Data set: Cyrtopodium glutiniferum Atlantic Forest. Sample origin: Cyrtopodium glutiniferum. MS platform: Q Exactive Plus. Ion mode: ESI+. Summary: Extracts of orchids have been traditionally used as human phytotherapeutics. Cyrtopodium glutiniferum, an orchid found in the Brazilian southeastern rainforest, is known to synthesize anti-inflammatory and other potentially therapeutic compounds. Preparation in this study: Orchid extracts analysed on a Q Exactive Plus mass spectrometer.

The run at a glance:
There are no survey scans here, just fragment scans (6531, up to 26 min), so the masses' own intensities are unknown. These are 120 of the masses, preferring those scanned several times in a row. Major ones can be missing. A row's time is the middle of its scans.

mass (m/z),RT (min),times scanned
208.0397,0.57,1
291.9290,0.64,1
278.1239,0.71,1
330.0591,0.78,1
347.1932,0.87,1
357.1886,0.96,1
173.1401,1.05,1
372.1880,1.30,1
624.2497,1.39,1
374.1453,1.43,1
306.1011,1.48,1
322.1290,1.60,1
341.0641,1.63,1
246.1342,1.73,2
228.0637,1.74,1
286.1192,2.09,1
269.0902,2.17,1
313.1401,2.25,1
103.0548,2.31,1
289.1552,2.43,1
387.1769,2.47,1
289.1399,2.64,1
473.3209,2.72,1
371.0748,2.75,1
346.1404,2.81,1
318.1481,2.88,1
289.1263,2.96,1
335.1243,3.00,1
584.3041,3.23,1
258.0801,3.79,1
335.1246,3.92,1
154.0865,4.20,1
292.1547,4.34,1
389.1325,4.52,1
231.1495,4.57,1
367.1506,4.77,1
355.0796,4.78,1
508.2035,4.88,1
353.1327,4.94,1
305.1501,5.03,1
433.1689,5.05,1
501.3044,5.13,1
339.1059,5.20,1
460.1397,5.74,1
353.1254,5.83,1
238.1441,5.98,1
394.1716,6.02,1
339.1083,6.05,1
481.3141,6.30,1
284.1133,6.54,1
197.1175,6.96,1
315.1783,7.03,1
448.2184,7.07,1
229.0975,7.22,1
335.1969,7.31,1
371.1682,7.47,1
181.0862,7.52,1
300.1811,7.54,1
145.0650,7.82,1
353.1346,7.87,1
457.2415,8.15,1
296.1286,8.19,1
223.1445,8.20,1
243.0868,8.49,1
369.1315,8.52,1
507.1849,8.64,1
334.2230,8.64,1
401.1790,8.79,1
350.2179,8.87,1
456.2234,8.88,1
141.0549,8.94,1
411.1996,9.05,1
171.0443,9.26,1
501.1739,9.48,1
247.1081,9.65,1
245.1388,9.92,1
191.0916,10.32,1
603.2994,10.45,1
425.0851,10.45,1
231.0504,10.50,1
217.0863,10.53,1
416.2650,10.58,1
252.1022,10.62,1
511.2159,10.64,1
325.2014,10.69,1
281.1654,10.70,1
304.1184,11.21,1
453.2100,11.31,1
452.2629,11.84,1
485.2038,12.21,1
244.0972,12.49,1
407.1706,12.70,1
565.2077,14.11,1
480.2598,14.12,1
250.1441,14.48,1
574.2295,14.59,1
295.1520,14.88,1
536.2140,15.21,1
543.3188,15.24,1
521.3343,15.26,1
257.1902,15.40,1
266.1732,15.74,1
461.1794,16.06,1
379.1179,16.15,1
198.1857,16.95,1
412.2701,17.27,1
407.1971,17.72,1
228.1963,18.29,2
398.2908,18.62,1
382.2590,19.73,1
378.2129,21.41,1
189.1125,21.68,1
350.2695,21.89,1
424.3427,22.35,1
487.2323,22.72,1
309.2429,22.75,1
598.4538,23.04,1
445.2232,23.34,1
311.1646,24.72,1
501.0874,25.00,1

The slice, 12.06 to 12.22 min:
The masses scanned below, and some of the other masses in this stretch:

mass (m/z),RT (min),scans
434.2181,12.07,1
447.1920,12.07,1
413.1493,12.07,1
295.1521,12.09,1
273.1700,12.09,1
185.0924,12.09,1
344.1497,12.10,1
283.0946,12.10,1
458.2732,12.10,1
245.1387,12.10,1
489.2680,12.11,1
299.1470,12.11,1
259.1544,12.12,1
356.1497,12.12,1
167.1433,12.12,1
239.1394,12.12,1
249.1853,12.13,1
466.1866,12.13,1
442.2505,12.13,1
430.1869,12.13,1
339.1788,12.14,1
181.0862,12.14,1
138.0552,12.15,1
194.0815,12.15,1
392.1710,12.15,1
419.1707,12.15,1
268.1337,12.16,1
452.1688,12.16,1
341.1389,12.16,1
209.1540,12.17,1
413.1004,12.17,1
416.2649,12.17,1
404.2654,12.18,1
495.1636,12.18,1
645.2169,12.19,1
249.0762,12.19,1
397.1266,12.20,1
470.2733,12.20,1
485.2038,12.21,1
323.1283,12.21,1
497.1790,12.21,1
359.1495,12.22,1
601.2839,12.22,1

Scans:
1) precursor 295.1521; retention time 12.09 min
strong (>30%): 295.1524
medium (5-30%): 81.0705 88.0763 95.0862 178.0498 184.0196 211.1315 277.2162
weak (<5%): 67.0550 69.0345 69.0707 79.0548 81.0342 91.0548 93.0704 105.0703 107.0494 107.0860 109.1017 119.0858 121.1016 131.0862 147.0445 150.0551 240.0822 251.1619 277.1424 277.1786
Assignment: Ion C14H24NaO5+, likely [M+Na]+ of C14H24O5; structure open.
Assigned peaks:
- 67.0550: C5H7+
- 69.0345: C4H5O+
- 69.0707: C5H9+
- 79.0548: C6H7+
- 81.0342: C5H5O+
- 81.0705: C6H9+
- 91.0548: C7H7+
- 93.0704: C7H9+
- 95.0862: C7H11+
- 105.0703: C8H9+
- 107.0494: C7H7O+
- 107.0860: C8H11+
- 109.1017: C8H13+
- 119.0858: C9H11+
- 121.1016: C9H13+
- 131.0862: C10H11+
- 147.0445: C9H7O2+
- 211.1315: C10H20NaO3+
- 277.1424: C14H22NaO4+
- 295.1524: C14H24NaO5+ precursor

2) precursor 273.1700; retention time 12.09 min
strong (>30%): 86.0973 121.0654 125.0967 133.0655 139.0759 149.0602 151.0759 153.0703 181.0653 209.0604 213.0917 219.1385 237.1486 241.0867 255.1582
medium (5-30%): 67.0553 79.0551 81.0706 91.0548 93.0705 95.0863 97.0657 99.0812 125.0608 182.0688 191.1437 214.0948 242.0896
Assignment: Losses from the precursor: 2 H2O to 237.1486, 3 H2O to 219.1385. Low-mass fragments fit 125.0967 C8H13O+, 99.0812 C6H11O+, 97.0657 C6H9O+, 95.0863 C7H11+, 93.0705 C7H9+, 86.0973 C5H12N+, 81.0706 C6H9+.

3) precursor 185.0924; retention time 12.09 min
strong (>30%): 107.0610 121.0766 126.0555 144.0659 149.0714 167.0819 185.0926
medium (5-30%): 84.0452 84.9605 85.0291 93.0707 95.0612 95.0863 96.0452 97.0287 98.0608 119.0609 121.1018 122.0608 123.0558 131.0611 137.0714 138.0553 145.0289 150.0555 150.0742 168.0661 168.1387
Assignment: Ion formula C8H13N2O3+; adduct and structure open.
Assigned peaks:
- 84.0452: C4H6NO+
- 85.0291: C4H5O2+
- 93.0707: C7H9+
- 95.0612: C5H7N2+
- 95.0863: C7H11+
- 96.0452: C5H6NO+
- 97.0287: C5H5O2+
- 98.0608: C5H8NO+
- 107.0610: C6H7N2+
- 119.0609: C7H7N2+
- 121.0766: C7H9N2+
- 122.0608: C7H8NO+
- 123.0558: C6H7N2O+
- 126.0555: C6H8NO2+
- 131.0611: C8H7N2+
- 137.0714: C7H9N2O+
- 138.0553: C7H8NO2+
- 144.0659: C6H10NO3+
- 149.0714: C8H9N2O+
- 150.0555: C8H8NO2+
- 167.0819: C8H11N2O2+
- 168.0661: C8H10NO3+
- 185.0926: C8H13N2O3+ precursor

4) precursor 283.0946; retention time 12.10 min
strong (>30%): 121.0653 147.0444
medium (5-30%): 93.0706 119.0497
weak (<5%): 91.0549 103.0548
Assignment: Ion C12H20KO5+, likely [M+K]+ of C12H20O5; structure open. Another ion of the same compound would help confirm this.
Assigned peaks:
- 91.0549: C7H7+
- 93.0706: C7H9+
- 119.0497: C8H7O+
- 121.0653: C8H9O+
- 147.0444: C9H7O2+

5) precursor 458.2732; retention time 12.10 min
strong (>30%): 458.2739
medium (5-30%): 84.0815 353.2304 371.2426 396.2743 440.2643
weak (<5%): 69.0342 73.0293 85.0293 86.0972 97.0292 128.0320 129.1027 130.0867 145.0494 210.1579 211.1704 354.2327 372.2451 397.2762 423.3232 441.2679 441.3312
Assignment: Ion C21H41NNaO8+, likely [M+Na]+ of C21H41NO8; structure open.
Assigned peaks:
- 69.0342: C4H5O+
- 73.0293: C3H5O2+
- 84.0815: C5H10N+
- 85.0293: C4H5O2+
- 86.0972: C5H12N+
- 128.0320: C3H7NNaO3+
- 130.0867: C6H12NO2+
- 371.2426: C18H36NaO6+
- 396.2743: C20H39NNaO5+
- 440.2643: C21H39NNaO7+
- 458.2739: C21H41NNaO8+ precursor

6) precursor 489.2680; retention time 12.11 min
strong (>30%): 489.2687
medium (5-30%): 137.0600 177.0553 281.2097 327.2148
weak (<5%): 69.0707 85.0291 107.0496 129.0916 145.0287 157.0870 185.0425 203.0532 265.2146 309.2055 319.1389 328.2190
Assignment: Ion C22H42NaO10+, likely [M+Na]+ of C22H42O10; structure open.
Assigned peaks:
- 69.0707: C5H9+
- 107.0496: C7H7O+
- 129.0916: C7H13O2+
- 137.0600: C8H9O2+
- 145.0287: C9H5O2+
- 157.0870: C8H13O3+
- 177.0553: C10H9O3+
- 185.0425: C6H10NaO5+
- 203.0532: C6H12NaO6+
- 265.2146: C15H30NaO2+
- 281.2097: C15H30NaO3+
- 309.2055: C16H30NaO4+
- 489.2687: C22H42NaO10+ precursor

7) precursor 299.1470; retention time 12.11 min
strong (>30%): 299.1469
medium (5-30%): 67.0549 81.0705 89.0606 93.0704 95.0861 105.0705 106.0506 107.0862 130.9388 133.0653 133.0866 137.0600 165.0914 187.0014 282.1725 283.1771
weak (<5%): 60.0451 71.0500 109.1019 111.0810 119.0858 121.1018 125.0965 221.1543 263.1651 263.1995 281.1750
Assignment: Low-mass fragments fit 133.0866 C6H13O3+, 125.0965 C8H13O+, 121.1018 C9H13+, 119.0858 C9H11+, 111.0810 C7H11O+, 109.1019 C8H13+, 107.0862 C8H11+, 106.0506 C3H8NO3+, 105.0705 C8H9+, 95.0861 C7H11+, 93.0704 C7H9+, 89.0606 C4H9O2+, 81.0705 C6H9+, 71.0500 C4H7O+, 67.0549 C5H7+, 60.0451 C2H6NO+.

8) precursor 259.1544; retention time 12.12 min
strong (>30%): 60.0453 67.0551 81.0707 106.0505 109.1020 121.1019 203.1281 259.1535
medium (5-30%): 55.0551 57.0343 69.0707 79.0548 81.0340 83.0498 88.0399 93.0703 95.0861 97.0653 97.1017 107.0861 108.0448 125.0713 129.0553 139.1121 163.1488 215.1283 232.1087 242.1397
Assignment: Losses from the precursor: C6H10O5 to 97.1017. Low-mass fragments fit 139.1121 C9H15O+, 129.0553 C6H9O3+, 125.0713 C6H9N2O+, 121.1019 C9H13+, 109.1020 C8H13+, 108.0448 C6H6NO+, 107.0861 C8H11+, 97.1017 C7H13+, 97.0653 C6H9O+, 95.0861 C7H11+, 93.0703 C7H9+, 83.0498 C5H7O+, 81.0707 C6H9+, 81.0340 C5H5O+, 79.0548 C6H7+, 69.0707 C5H9+.

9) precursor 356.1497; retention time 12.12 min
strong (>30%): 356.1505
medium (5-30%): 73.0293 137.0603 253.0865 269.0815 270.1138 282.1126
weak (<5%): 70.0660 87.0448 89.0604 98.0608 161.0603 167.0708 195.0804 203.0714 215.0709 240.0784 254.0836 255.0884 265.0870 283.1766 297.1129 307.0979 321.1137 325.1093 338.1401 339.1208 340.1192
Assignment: Ion formula probably C20H22NO5+.
Assigned peaks:
- 73.0293: C3H5O2+
- 87.0448: C4H7O2+
- 137.0603: C8H9O2+
- 161.0603: C10H9O2+
- 167.0708: C9H11O3+
- 203.0714: C12H11O3+
- 215.0709: C13H11O3+
- 240.0784: C15H12O3+•
- 253.0865: C16H13O3+
- 265.0870: C17H13O3+
- 269.0815: C16H13O4+
- 270.1138: C16H16NO3+
- 297.1129: C18H17O4+
- 307.0979: C19H15O4+
- 321.1137: C20H17O4+
- 325.1093: C19H17O5+
- 338.1401: C20H20NO4+
- 340.1192: C19H18NO5+
- 356.1505: C20H22NO5+ precursor

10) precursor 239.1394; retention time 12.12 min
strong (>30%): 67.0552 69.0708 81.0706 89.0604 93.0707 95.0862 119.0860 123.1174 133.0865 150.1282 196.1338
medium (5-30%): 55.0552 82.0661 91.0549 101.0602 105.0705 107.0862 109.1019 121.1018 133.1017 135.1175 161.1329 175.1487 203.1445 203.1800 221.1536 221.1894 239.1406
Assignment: Ion C12H19N2O3+, likely [M+H]+ of C12H18N2O3; structure open.
Assigned peaks:
- 55.0552: C4H7+
- 67.0552: C5H7+
- 69.0708: C5H9+
- 81.0706: C6H9+
- 82.0661: C5H8N+
- 91.0549: C7H7+
- 93.0707: C7H9+
- 95.0862: C7H11+
- 101.0602: C5H9O2+
- 105.0705: C8H9+
- 107.0862: C8H11+
- 109.1019: C8H13+
- 119.0860: C9H11+
- 121.1018: C9H13+
- 123.1174: C9H15+
- 133.1017: C10H13+
- 135.1175: C10H15+
- 150.1282: C10H16N+
- 196.1338: C11H18NO2+
- 239.1406: C12H19N2O3+ precursor
Structure candidates for C12H18N2O3 [M+H]+, most likely first:
- Secobarbital, C=CCC1(C(C)CCC)C(O)=NC(=O)N=C1O 0.14
- not listed 0.86

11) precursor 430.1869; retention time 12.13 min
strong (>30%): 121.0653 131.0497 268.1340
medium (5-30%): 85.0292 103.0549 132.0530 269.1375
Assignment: Ion C23H28NO7+, likely [M+H]+ of C23H27NO7; structure open. Class: Organooxygen compounds.
Assigned peaks:
- 85.0292: C4H5O2+
- 103.0549: C8H7+
- 121.0653: C8H9O+
- 131.0497: C9H7O+
- 268.1340: C17H18NO2+
Structure candidates for C23H27NO7 [M+H]+, most likely first:
- O=C(C=Cc1ccccc1)NCCc1ccc(OC2OC(CO)C(O)C(O)C2O)cc1 (in silico) 0.19
- not listed 0.81

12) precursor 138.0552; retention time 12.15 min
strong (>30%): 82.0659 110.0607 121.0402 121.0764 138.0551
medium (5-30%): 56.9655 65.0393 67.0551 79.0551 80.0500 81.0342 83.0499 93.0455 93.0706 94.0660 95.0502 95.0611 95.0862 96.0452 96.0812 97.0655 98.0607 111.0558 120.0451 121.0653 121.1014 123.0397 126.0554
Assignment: Losses from the precursor: H2O to 120.0451, CO to 110.0607, HNCO to 95.0502. Low-mass fragments fit 110.0607 C6H8NO+, 98.0607 C5H8NO+, 96.0452 C5H6NO+, 94.0660 C6H8N+, 93.0455 C5H5N2+, 83.0499 C5H7O+, 82.0659 C5H8N+, 81.0342 C5H5O+, 80.0500 C5H6N+, 79.0551 C6H7+, 65.0393 C5H5+.

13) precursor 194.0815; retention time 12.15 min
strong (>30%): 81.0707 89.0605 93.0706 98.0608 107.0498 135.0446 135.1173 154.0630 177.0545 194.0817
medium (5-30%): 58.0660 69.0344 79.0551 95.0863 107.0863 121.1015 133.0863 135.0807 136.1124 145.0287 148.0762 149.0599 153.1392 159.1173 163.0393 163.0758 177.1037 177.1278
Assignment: Ion formula C10H12NO3+; adduct and structure open.
Assigned peaks:
- 58.0660: C3H8N+
- 69.0344: C4H5O+
- 79.0551: C6H7+
- 81.0707: C6H9+
- 89.0605: C4H9O2+
- 93.0706: C7H9+
- 95.0863: C7H11+
- 98.0608: C5H8NO+
- 107.0498: C7H7O+
- 107.0863: C8H11+
- 135.0446: C8H7O2+
- 135.0807: C9H11O+
- 145.0287: C9H5O2+
- 148.0762: C9H10NO+
- 149.0599: C9H9O2+
- 154.0630: C8H10O3+•
- 163.0393: C9H7O3+
- 177.0545: C10H9O3+
- 194.0817: C10H12NO3+ precursor

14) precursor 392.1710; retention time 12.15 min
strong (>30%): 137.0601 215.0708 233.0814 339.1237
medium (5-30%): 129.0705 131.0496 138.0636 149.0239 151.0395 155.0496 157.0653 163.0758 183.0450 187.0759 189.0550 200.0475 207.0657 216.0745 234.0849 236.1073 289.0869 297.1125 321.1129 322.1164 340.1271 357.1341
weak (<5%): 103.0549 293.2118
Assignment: Ion C20H26NO7+, likely [M+NH4]+ of C20H22O7; structure open.
Assigned peaks:
- 103.0549: C8H7+
- 129.0705: C10H9+
- 131.0496: C9H7O+
- 137.0601: C8H9O2+
- 149.0239: C8H5O3+
- 151.0395: C8H7O3+
- 155.0496: C11H7O+
- 157.0653: C11H9O+
- 163.0758: C10H11O2+
- 183.0450: C12H7O2+
- 187.0759: C12H11O2+
- 189.0550: C11H9O3+
- 200.0475: C12H8O3+•
- 207.0657: C11H11O4+
- 215.0708: C13H11O3+
- 233.0814: C13H13O4+
- 289.0869: C19H13O3+
- 321.1129: C20H17O4+
- 339.1237: C20H19O5+
- 357.1341: C20H21O6+
Structure candidates for C20H22O7 [M+NH4]+, most likely first:
- Hydroxymatairesinol, COc1cc(CC2C(=O)OCC2C(O)c2ccc(O)c(OC)c2)ccc1O 0.12
- COc1cc(CC2COC(=O)C2C(O)c2ccc(O)c(OC)c2)ccc1O 0.05
- not listed 0.83

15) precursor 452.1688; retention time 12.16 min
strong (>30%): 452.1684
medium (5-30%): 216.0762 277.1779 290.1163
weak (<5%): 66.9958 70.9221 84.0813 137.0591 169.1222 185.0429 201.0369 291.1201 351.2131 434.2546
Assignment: Comes out with scan 11, and together they fit one molecule, C23H27NO7, as [M+H]+ there and [M+Na]+ here. That would make the ion C23H27NNaO7+.
Assigned peaks:
- 84.0813: C5H10N+
- 169.1222: C10H17O2+
- 185.0429: C6H10NaO5+
- 216.0762: C11H13NaO3+•
- 290.1163: C17H17NNaO2+
- 452.1684: C23H27NNaO7+ precursor

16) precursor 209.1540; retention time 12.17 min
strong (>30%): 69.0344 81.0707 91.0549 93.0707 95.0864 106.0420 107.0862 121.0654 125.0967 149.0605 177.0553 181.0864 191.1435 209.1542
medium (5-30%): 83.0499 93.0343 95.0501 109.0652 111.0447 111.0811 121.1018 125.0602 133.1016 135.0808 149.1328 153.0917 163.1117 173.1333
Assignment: Ion C13H21O2+, likely [M+H]+ of C13H20O2; structure open.
Assigned peaks:
- 69.0344: C4H5O+
- 81.0707: C6H9+
- 83.0499: C5H7O+
- 91.0549: C7H7+
- 93.0343: C6H5O+
- 93.0707: C7H9+
- 95.0501: C6H7O+
- 95.0864: C7H11+
- 106.0420: C7H6O+•
- 107.0862: C8H11+
- 109.0652: C7H9O+
- 111.0447: C6H7O2+
- 111.0811: C7H11O+
- 121.0654: C8H9O+
- 121.1018: C9H13+
- 125.0602: C7H9O2+
- 125.0967: C8H13O+
- 133.1016: C10H13+
- 135.0808: C9H11O+
- 149.1328: C11H17+
- 153.0917: C9H13O2+
- 163.1117: C11H15O+
- 173.1333: C13H17+
- 191.1435: C13H19O+
- 209.1542: C13H21O2+ precursor
Structure candidates for C13H20O2 [M+H]+, most likely first:
- CC(=O)C=CC12OC1(C)CCCC2(C)C 0.16
- hydroxy-beta-ionone, CC(=O)C=CC1=C(C)CC(O)CC1(C)C 0.05
- not listed 0.79

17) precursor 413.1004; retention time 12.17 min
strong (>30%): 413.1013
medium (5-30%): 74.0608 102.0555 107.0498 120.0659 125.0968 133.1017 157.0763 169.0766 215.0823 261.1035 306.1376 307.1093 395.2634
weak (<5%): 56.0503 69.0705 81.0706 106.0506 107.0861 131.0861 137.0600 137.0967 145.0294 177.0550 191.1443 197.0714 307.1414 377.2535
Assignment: Elutes with scan 14, and together they fit one molecule, C20H22O7, as [M+NH4]+ there and [M+K]+ here. Without that clue: Low-mass fragments fit 137.0967 C9H13O+, 133.1017 C10H13+, 131.0861 C10H11+, 125.0968 C8H13O+, 120.0659 C4H10NO3+, 107.0861 C8H11+, 107.0498 C7H7O+, 106.0506 C3H8NO3+, 102.0555 C4H8NO2+, 81.0706 C6H9+, 74.0608 C3H8NO+, 69.0705 C5H9+.

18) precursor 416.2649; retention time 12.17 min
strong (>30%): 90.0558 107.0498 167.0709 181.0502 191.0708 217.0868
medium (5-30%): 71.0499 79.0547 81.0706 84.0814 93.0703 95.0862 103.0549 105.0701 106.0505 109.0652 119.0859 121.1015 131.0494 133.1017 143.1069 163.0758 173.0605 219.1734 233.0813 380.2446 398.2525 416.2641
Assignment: Ion C21H38NO7+, likely [M+H]+ of C21H37NO7; structure open.
Assigned peaks:
- 71.0499: C4H7O+
- 79.0547: C6H7+
- 81.0706: C6H9+
- 84.0814: C5H10N+
- 90.0558: C3H8NO2+
- 93.0703: C7H9+
- 95.0862: C7H11+
- 103.0549: C8H7+
- 105.0701: C8H9+
- 106.0505: C3H8NO3+
- 107.0498: C7H7O+
- 109.0652: C7H9O+
- 119.0859: C9H11+
- 121.1015: C9H13+
- 131.0494: C9H7O+
- 133.1017: C10H13+
- 143.1069: C8H15O2+
- 163.0758: C10H11O2+
- 167.0709: C9H11O3+
- 173.0605: C11H9O2+
- 181.0502: C9H9O4+
- 191.0708: C11H11O3+
- 217.0868: C13H13O3+
- 380.2446: C21H34NO5+
- 416.2641: C21H38NO7+ precursor

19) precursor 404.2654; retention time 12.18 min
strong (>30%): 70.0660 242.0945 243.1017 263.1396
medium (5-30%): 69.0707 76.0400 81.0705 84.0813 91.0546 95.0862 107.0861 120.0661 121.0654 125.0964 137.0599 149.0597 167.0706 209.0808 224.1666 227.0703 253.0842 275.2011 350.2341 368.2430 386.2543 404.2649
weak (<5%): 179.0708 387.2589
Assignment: Ion C20H38NO7+, likely [M+H]+ of C20H37NO7; structure open.

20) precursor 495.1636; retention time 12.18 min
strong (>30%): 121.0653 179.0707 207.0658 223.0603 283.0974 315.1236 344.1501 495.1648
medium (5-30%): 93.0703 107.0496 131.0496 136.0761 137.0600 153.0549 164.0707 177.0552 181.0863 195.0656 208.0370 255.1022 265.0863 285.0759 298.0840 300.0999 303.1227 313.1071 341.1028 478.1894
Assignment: Low-mass fragments fit 136.0761 C8H10NO+, 121.0653 C8H9O+, 107.0496 C7H7O+, 93.0703 C7H9+.

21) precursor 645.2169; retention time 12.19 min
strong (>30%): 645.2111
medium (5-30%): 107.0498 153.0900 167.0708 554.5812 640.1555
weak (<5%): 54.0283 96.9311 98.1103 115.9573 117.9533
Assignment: Candidate ion formulas, none certain: C35H37F3KN2O2S+, score 0.77. The first would be C35H37F3N2O2S as [M+K]+. Under C35H37F3KN2O2S+: assigned product ions: 167.0708 C7H13F2S+, 153.0900 C7H12F3+, 117.9533 CH2FKNS+, 115.9573 CH3KNOS+, 107.0498 C7H7O+.

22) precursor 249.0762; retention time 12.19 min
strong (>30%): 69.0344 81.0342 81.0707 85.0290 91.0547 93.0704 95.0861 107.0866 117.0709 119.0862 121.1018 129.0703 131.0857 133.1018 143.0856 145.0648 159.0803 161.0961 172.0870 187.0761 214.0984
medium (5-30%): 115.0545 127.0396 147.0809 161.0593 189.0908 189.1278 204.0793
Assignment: Ion formula C13H13O5+; adduct and structure open.
Assigned peaks:
- 69.0344: C4H5O+
- 81.0342: C5H5O+
- 81.0707: C6H9+
- 85.0290: C4H5O2+
- 91.0547: C7H7+
- 93.0704: C7H9+
- 115.0545: C9H7+
- 117.0709: C9H9+
- 119.0862: C9H11+
- 127.0396: C6H7O3+
- 129.0703: C10H9+
- 131.0857: C10H11+
- 133.1018: C10H13+
- 143.0856: C11H11+
- 145.0648: C10H9O+
- 147.0809: C10H11O+
- 159.0803: C11H11O+
- 161.0961: C11H13O+
- 187.0761: C12H11O2+
- 204.0793: C12H12O3+•

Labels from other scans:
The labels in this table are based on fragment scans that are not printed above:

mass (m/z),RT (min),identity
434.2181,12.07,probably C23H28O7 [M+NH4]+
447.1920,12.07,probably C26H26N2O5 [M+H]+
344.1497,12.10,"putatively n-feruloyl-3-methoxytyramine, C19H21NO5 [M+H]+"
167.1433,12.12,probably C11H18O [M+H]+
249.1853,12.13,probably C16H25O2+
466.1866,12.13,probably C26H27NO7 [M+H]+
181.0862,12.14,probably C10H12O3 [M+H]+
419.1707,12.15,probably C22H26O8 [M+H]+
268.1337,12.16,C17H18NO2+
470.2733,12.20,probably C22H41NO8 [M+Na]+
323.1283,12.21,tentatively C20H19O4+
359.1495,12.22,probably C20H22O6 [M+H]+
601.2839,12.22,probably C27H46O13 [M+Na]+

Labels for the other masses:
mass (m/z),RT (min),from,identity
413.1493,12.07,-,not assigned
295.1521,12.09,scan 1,probably C14H24O5 [M+Na]+
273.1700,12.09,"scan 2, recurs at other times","not assigned (perhaps background, or a peak's tail)"
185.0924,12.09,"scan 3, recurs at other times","C8H13N2O3+ (perhaps background, or a peak's tail)"
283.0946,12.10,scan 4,probably C12H20O5 [M+K]+
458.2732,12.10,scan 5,probably C21H41NO8 [M+Na]+
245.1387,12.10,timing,probably [M+H]+ of the molecule that gives 283.0946 (C12H20O5)
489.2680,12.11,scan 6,probably C22H42O10 [M+Na]+
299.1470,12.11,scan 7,not assigned
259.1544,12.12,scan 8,not assigned
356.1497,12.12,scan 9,tentatively C20H22NO5+
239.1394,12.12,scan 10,probably C12H18N2O3 [M+H]+
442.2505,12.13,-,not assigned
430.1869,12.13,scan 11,probably C23H27NO7 [M+H]+
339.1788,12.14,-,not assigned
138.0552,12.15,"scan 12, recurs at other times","not assigned (perhaps background, or a peak's tail)"
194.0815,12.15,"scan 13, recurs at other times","C10H12NO3+ (perhaps background, or a peak's tail)"
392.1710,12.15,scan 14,probably C20H22O7 [M+NH4]+
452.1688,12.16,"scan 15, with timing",probably [M+Na]+ of the molecule that gives 430.1869 (C23H27NO7)
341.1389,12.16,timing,probably [M+H-H2O]+ of the molecule that gives 359.1495 (C20H22O6)
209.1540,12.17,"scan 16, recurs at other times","probably C13H20O2 [M+H]+ (perhaps background, or a peak's tail)"
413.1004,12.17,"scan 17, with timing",probably [M+K]+ of the molecule that gives 392.1710 (C20H22O7)
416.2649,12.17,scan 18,probably C21H37NO7 [M+H]+
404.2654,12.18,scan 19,probably C20H37NO7 [M+H]+
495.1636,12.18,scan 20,not assigned
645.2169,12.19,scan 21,not assigned
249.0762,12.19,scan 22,C13H13O5+
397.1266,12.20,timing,probably [M+Na]+ of the molecule that gives 392.1710 (C20H22O7)
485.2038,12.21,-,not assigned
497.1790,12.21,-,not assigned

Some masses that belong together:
- At 12.10 min, 2 masses probably come from one molecule, C12H20O5: 283.0946 [M+K]+ and 245.1387 [M+H]+.
- At 12.13 min, 2 masses probably come from one molecule, C23H27NO7: 430.1869 [M+H]+ and 452.1688 [M+Na]+.
- At 12.15 min, 3 masses probably come from one molecule, C20H22O7: 392.1710 [M+NH4]+, 397.1266 [M+Na]+ and 413.1004 [M+K]+.
- At 12.22 min, 2 masses probably come from one molecule, C20H22O6: 359.1495 [M+H]+ and 341.1389 [M+H-H2O]+.